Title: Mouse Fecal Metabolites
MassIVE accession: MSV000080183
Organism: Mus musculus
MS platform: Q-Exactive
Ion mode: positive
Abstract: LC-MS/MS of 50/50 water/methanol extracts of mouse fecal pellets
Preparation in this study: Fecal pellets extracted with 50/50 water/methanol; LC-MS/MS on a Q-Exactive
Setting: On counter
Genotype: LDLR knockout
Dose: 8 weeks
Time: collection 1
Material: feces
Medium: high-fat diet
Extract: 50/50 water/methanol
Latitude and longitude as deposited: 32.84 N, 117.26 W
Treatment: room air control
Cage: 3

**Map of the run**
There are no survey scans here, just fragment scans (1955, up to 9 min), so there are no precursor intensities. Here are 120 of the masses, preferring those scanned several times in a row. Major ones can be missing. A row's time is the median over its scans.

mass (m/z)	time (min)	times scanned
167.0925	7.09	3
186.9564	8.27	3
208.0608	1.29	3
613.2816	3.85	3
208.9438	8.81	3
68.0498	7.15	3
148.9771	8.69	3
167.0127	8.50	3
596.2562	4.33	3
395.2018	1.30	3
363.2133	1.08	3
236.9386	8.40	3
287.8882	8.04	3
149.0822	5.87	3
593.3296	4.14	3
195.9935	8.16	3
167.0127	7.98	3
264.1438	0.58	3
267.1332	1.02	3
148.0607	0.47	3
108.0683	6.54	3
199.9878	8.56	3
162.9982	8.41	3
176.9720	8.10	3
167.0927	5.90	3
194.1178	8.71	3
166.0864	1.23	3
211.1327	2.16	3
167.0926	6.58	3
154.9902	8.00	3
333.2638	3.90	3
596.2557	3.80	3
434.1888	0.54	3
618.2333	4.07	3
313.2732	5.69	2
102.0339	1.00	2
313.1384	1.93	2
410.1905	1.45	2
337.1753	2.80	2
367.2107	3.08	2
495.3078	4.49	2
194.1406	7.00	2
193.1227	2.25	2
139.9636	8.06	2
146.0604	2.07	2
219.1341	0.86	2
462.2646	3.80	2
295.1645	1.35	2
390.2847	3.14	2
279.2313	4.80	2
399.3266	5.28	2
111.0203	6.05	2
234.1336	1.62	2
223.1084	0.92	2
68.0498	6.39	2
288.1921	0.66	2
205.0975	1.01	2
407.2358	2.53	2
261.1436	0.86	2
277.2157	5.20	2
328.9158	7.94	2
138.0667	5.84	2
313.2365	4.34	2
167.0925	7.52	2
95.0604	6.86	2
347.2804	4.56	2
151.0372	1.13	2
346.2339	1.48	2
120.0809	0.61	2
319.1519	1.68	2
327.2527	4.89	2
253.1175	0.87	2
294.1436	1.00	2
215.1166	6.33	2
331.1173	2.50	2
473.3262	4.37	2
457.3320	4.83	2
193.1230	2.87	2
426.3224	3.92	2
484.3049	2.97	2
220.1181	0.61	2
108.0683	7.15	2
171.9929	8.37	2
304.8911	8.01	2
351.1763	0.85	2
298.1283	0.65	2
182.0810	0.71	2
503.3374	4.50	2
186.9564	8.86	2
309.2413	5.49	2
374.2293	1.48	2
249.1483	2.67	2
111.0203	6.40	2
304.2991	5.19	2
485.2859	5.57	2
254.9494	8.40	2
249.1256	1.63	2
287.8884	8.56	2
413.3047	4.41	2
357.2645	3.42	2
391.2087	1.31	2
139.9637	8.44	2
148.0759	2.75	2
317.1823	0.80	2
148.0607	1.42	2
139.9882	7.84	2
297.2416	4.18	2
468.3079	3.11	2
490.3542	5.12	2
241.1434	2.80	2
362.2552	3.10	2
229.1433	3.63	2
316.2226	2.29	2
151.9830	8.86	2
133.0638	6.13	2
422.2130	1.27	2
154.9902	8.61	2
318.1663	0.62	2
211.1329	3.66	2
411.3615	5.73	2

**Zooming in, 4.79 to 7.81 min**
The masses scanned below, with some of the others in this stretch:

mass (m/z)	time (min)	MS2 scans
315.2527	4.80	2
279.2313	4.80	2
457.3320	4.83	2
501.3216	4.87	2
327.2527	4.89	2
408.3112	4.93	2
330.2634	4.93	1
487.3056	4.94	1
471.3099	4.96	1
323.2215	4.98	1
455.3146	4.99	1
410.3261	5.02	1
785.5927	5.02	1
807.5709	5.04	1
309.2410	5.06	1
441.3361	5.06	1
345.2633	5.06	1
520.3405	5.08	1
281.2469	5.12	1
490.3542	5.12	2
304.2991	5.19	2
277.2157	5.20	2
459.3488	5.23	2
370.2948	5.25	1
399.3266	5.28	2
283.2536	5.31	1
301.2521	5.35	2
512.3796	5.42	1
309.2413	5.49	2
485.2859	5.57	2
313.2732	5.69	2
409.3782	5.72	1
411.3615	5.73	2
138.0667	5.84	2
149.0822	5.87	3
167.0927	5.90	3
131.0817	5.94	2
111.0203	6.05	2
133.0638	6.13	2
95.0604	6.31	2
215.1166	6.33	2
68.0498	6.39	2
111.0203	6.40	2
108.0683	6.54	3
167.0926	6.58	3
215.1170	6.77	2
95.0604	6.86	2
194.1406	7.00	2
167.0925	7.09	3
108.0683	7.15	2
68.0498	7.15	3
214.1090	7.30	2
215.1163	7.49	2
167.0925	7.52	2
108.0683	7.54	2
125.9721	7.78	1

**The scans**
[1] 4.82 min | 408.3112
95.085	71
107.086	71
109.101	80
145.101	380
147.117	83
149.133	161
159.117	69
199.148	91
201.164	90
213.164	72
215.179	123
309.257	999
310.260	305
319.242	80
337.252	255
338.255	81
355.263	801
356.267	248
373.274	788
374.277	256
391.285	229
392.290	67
Level 3: C24H38O4 | [M+NH4]+ | 12-Ketolithocholic acid or isomer | CC(CCC(=O)O)C1CCC2C3CCC4CC(O)CCC4(C)C3CC(=O)C12C.
Annotated peaks:
95.085: C7H11+
107.086: C8H11+
109.101: C8H13+
145.101: C11H13+
147.117: C11H15+
149.133: C11H17+
159.117: C12H15+
199.148: C15H19+
201.164: C15H21+
213.164: C16H21+
215.179: C16H23+
309.257: C23H33+
337.252: C24H33O+
355.263: C24H35O2+
373.274: C24H37O3+
391.285: C24H39O4+

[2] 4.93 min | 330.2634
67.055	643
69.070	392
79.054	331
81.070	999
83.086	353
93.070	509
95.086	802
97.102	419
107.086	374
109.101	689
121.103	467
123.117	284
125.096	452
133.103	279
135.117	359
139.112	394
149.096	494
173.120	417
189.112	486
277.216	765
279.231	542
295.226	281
Composition C18H36NO4+; not identified further. Confidence 1.00.
Annotated peaks:
67.055: C5H7+
69.070: C5H9+
79.054: C6H7+
81.070: C6H9+
83.086: C6H11+
93.070: C7H9+
95.086: C7H11+
97.102: C7H13+
107.086: C8H11+
109.101: C8H13+
123.117: C9H15+
125.096: C8H13O+
135.117: C10H15+
139.112: C9H15O+
149.096: C10H13O+
189.112: C9H17O4+
277.216: C18H29O2+
295.226: C18H31O3+

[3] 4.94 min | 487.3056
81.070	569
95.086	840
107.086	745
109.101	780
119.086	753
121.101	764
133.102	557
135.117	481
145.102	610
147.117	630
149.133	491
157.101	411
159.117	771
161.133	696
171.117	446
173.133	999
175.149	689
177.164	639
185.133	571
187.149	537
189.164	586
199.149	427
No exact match. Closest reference: ilexgeninA, CC1CCC2(C(=O)O)CCC3(C)C(=CCC4C5(C)CCC(O)C(C)(C(=O)O)C5CCC43C)C2C1(C)O ([M+H]+ 503.3367), shifted by -16.0313 (-CH4). 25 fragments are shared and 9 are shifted. Ion C29H43O6+, neutral C29H42O6. The link is tentative.
Annotated peaks:
81.070: C6H9+
95.086: C7H11+
107.086: C8H11+
109.101: C8H13+
119.086: C9H11+
133.102: C10H13+
135.117: C10H15+
145.102: C11H13+
147.117: C11H15+
149.133: C11H17+
157.101: C12H13+
159.117: C12H15+
161.133: C12H17+
171.117: C13H15+
173.133: C13H17+
175.149: C13H19+
177.164: C13H21+
185.133: C14H17+
187.149: C14H19+
189.164: C14H21+
199.149: C15H19+

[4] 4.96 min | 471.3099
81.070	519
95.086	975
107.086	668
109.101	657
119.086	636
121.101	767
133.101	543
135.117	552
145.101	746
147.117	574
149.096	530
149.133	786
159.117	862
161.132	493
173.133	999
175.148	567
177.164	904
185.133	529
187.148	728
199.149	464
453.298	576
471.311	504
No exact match. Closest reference: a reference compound, CC1(C(=O)O)CCC2(C)CCC3(C)C(=C2C1)CC(=O)C1C2(C)CCC(=O)C(C)(C)C2CCC13C ([M+H]+ 469.3312), shifted by +1.9793 (+O -CH2). (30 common, 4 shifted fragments) That gives C29H42O5 ([M+H]+). The link is tentative.
Annotated peaks:
81.070: C6H9+
95.086: C7H11+
107.086: C8H11+
109.101: C8H13+
119.086: C9H11+
133.101: C10H13+
135.117: C10H15+
145.101: C11H13+
147.117: C11H15+
149.096: C10H13O+
149.133: C11H17+
159.117: C12H15+
161.132: C12H17+
173.133: C13H17+
175.148: C13H19+
177.164: C13H21+
187.148: C14H19+
199.149: C15H19+
453.298: C29H41O4+
471.311: precursor

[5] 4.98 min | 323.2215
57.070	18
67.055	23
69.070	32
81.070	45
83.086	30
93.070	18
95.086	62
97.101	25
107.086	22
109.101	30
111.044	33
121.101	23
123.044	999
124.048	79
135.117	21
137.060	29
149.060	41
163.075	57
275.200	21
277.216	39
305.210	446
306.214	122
Composition C19H31O4+; not identified further. Confidence 1.00.
Annotated peaks:
81.070: C6H9+
95.086: C7H11+
123.044: C7H7O2+
149.060: C9H9O2+
163.075: C10H11O2+
305.210: C19H29O3+

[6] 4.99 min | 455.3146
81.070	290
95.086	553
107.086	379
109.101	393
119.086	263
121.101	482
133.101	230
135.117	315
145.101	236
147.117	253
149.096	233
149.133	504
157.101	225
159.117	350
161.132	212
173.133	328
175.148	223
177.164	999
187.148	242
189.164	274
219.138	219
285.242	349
Composition C29H43O4+; not identified further. Confidence 1.00.
Annotated peaks:
81.070: C6H9+
95.086: C7H11+
107.086: C8H11+
109.101: C8H13+
119.086: C9H11+
133.101: C10H13+
135.117: C10H15+
145.101: C11H13+
147.117: C11H15+
149.096: C10H13O+
149.133: C11H17+
157.101: C12H13+
159.117: C12H15+
161.132: C12H17+
173.133: C13H17+
175.148: C13H19+
177.164: C13H21+
187.148: C14H19+
189.164: C14H21+
219.138: C14H19O2+
285.242: C17H33O3+

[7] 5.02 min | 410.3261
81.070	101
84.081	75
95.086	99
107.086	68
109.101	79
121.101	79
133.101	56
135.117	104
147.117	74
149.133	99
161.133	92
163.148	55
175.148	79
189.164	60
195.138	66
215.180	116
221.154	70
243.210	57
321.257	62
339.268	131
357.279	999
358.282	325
Composition C24H44NO4+; not identified further. Confidence 1.00. Likely class: Steroids and steroid derivatives.
Annotated peaks:
81.070: C6H9+
95.086: C7H11+
107.086: C8H11+
109.101: C8H13+
133.101: C10H13+
135.117: C10H15+
147.117: C11H15+
149.133: C11H17+
161.133: C12H17+
163.148: C12H19+
175.148: C13H19+
189.164: C14H21+
195.138: C12H19O2+
215.180: C16H23+
221.154: C14H21O2+
321.257: C24H33+
339.268: C24H35O+
357.279: C24H37O2+

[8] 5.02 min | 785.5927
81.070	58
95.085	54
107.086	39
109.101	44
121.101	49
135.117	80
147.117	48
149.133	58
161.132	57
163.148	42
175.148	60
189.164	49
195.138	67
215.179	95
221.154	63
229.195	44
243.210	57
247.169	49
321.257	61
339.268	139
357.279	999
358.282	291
Composition C48H81O8+; not identified further. Confidence 0.99. Likely class: Steroids and steroid derivatives.
Annotated peaks:
81.070: C6H9+
95.085: C7H11+
109.101: C8H13+
135.117: C10H15+
147.117: C11H15+
149.133: C11H17+
161.132: C12H17+
163.148: C12H19+
175.148: C13H19+
189.164: C14H21+
195.138: C12H19O2+
215.179: C16H23+
221.154: C14H21O2+
229.195: C17H25+
243.210: C18H27+
247.169: C16H23O2+
321.257: C24H33+
339.268: C24H35O+
357.279: C24H37O2+

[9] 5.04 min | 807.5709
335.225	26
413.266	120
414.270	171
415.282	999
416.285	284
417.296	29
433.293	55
Composition C48H80NaO8+; not identified further. Confidence 1.00. Likely class: Steroids and steroid derivatives.

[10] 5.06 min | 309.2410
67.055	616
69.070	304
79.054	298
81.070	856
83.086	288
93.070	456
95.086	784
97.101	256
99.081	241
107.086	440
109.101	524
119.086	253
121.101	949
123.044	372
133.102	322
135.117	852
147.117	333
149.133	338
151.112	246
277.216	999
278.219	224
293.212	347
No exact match. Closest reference: FA 18:1;O methyl ester ([M+H-H2O]+ 295.2632), shifted by +13.9793 (+O -H2). 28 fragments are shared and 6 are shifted. Ion formula C19H33O3+. Suggests CH2 oxidized to a carbonyl. The formula is firmer than the structure.
Annotated peaks:
67.055: C5H7+
69.070: C5H9+
79.054: C6H7+
81.070: C6H9+
83.086: C6H11+
93.070: C7H9+
95.086: C7H11+
97.101: C7H13+
99.081: C6H11O+
107.086: C8H11+
109.101: C8H13+
119.086: C9H11+
133.102: C10H13+
135.117: C10H15+
147.117: C11H15+
149.133: C11H17+
151.112: C10H15O+
277.216: C18H29O2+

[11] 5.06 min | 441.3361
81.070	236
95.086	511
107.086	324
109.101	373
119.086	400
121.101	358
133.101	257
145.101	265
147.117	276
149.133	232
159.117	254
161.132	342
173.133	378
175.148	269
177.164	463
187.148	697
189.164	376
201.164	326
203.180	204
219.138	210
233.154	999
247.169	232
Composition C29H45O3+; not identified further. Confidence 1.00. Likely class: Prenol lipids.
Annotated peaks:
81.070: C6H9+
95.086: C7H11+
107.086: C8H11+
109.101: C8H13+
119.086: C9H11+
133.101: C10H13+
145.101: C11H13+
147.117: C11H15+
149.133: C11H17+
159.117: C12H15+
161.132: C12H17+
173.133: C13H17+
175.148: C13H19+
177.164: C13H21+
187.148: C14H19+
189.164: C14H21+
201.164: C15H21+
203.180: C15H23+
219.138: C14H19O2+
233.154: C15H21O2+
247.169: C16H23O2+

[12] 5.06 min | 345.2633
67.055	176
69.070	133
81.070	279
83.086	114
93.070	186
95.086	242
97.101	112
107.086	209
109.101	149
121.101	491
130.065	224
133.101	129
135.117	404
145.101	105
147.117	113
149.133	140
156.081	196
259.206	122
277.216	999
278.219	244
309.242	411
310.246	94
Tentatively the lipid FA 18:1;O3 methyl ester (C19H36O5, [M+H]+). Confidence 0.51.
Annotated peaks:
67.055: C5H7+
69.070: C5H9+
81.070: C6H9+
83.086: C6H11+
93.070: C7H9+
95.086: C7H11+
97.101: C7H13+
107.086: C8H11+
109.101: C8H13+
133.101: C10H13+
135.117: C10H15+
145.101: C11H13+
147.117: C11H15+
149.133: C11H17+
259.206: C18H27O+
277.216: C18H29O2+
309.242: C19H33O3+

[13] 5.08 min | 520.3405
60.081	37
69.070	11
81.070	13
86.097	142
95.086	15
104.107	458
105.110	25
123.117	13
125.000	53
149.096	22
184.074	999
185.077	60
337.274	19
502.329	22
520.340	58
lysophosphatidylcholine; LPC 18:2; C26H50NO7P; [M+H]+.
Annotated peaks:
86.097: C5H12N+
104.107: C5H14NO+
125.000: C2H6O4P+
184.074: C5H15NO4P+
520.340: precursor

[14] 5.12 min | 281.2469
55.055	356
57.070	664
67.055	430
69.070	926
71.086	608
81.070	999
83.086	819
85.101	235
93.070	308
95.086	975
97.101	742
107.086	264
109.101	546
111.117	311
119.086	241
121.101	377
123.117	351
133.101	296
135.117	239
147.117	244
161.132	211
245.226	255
Composition C18H33O2+; not identified further. Confidence 1.00.
Annotated peaks:
55.055: C4H7+
57.070: C4H9+
67.055: C5H7+
69.070: C5H9+
71.086: C5H11+
81.070: C6H9+
83.086: C6H11+
85.101: C6H13+
93.070: C7H9+
95.086: C7H11+
97.101: C7H13+
107.086: C8H11+
109.101: C8H13+
111.117: C8H15+
119.086: C9H11+
123.117: C9H15+
133.101: C10H13+
135.117: C10H15+
147.117: C11H15+
245.226: C18H29+

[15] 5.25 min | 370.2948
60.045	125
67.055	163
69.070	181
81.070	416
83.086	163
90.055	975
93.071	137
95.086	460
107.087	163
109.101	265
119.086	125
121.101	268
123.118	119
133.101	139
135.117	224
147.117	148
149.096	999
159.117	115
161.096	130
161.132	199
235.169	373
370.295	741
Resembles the [M+H]+ spectrum of Ala-C16:0 (CCCCCCCCCCCCCCCC(=O)NC(C)C(=O)O, m/z 328.2846); the precursor differs by +C2H2O. (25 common, 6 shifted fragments) Likely C21H39NO4, observed as [M+H]+. The link is tentative.
Annotated peaks:
67.055: C5H7+
69.070: C5H9+
81.070: C6H9+
83.086: C6H11+
90.055: C3H8NO2+
93.071: C7H9+
95.086: C7H11+
107.087: C8H11+
109.101: C8H13+
119.086: C9H11+
123.118: C9H15+
133.101: C10H13+
135.117: C10H15+
147.117: C11H15+
149.096: C10H13O+
159.117: C12H15+
161.096: C11H13O+
161.132: C12H17+
370.295: precursor

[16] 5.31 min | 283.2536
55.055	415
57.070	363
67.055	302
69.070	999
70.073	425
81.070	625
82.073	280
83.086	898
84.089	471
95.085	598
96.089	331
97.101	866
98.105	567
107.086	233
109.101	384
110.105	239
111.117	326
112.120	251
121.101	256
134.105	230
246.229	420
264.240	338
Low-mass fragments fit 83.086 C6H11+, 81.070 C6H9+, 69.070 C5H9+, 67.055 C5H7+, 57.070 C4H9+, 55.055 C4H7+. No confident formula. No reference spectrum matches.

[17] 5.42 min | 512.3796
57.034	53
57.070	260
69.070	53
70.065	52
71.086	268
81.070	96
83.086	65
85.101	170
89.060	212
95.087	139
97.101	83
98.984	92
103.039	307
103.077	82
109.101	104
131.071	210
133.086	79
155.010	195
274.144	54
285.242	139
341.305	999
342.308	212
C25H54NO9+; most likely C25H50O9 as [M+NH4]+. No structure assigned. Confidence 0.91. Likely class: Carboxylic acids and derivatives. This scan alone may not settle the call.
Annotated peaks:
57.034: C3H5O+
57.070: C4H9+
69.070: C5H9+
71.086: C5H11+
81.070: C6H9+
83.086: C6H11+
85.101: C6H13+
89.060: C4H9O2+
95.087: C7H11+
97.101: C7H13+
103.039: C4H7O3+
103.077: C5H11O2+
109.101: C8H13+
131.071: C6H11O3+
133.086: C6H13O3+
Possible structures for C25H50O9 [M+NH4]+ (probability):
CCCCCCCCCCCOCCOCCOCCOCCOCCOCCOCC(=O)O: 0.41
CCCCCCCCCCOCCOCCOCCOCCOCCOCCOCC(=O)OC: 0.03
something else: 0.56

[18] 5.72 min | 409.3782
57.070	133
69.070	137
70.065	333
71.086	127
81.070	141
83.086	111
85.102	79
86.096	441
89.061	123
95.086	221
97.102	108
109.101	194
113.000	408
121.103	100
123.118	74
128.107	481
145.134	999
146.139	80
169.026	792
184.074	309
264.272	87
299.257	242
Low-mass fragments fit 123.118 C9H15+, 109.101 C8H13+, 97.102 C7H13+, 95.086 C7H11+, 89.061 C4H9O2+, 86.096 C5H12N+, 85.102 C6H13+, 83.086 C6H11+, 81.070 C6H9+, 71.086 C5H11+, 70.065 C4H8N+, 69.070 C5H9+, 57.070 C4H9+. No confident formula. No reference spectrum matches.

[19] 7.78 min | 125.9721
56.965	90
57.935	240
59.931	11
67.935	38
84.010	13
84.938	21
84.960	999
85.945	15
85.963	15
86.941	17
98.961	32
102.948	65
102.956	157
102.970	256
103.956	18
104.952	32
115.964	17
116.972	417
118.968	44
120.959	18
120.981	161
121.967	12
Likely inorganic or metal-containing ion. Confidence 0.80.

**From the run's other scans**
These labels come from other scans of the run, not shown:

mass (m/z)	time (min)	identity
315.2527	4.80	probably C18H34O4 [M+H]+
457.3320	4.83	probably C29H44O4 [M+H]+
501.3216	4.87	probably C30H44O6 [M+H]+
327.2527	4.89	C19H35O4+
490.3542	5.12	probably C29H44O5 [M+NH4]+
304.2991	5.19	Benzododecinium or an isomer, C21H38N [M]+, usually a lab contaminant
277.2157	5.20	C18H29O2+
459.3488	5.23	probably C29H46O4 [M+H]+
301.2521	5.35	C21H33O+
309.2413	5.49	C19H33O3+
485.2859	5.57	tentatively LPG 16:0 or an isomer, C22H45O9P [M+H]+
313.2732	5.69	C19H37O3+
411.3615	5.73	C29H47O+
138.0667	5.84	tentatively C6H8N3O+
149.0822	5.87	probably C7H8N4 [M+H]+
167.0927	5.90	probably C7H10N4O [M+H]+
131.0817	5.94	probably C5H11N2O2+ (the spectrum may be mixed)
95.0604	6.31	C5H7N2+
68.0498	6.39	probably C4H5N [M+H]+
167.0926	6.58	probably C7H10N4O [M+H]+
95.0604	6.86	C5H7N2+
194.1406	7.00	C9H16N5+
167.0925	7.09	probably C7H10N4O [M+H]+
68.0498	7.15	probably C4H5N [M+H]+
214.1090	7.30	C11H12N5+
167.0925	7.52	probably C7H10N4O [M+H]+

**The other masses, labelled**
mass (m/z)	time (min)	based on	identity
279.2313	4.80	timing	probably [M+H-2H2O]+ of the molecule that gives 315.2527 (C18H34O4)
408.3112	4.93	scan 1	tentatively 12-Ketolithocholic acid or an isomer, C24H38O4 [M+NH4]+
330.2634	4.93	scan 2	C18H36NO4+
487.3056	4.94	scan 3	probably C29H42O6 [M+H]+
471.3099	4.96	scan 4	probably C29H42O5 [M+H]+
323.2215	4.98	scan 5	C19H31O4+
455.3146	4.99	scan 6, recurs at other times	C29H43O4+ (perhaps background, or a peak's tail)
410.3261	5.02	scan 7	C24H44NO4+
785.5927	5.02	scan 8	C48H81O8+
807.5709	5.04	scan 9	C48H80NaO8+
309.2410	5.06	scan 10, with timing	probably [M+H-2H2O]+ of the molecule that gives 345.2633 (tentatively FA 18:1;O3 methyl ester)
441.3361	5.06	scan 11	C29H45O3+
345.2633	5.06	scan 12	tentatively FA 18:1;O3 methyl ester, C19H36O5 [M+H]+
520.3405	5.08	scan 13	LPC 18:2, C26H50NO7P [M+H]+
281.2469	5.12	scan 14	C18H33O2+
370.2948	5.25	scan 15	probably C21H39NO4 [M+H]+
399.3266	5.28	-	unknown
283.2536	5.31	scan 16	unknown
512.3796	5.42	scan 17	probably C25H50O9 [M+NH4]+
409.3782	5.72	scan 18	unknown
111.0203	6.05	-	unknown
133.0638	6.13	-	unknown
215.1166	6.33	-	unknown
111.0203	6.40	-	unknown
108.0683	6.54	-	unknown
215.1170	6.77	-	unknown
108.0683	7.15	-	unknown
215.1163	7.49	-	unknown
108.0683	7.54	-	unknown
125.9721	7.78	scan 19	probably an inorganic or metal-containing ion

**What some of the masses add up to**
- At 4.80 min, 2 masses probably come from one molecule, C18H34O4: 315.2527 [M+H]+ and 279.2313 [M+H-2H2O]+.
- At 5.06 min, 2 masses probably come from one molecule, tentatively FA 18:1;O3 methyl ester (C19H36O5): 345.2633 [M+H]+ and 309.2410 [M+H-2H2O]+.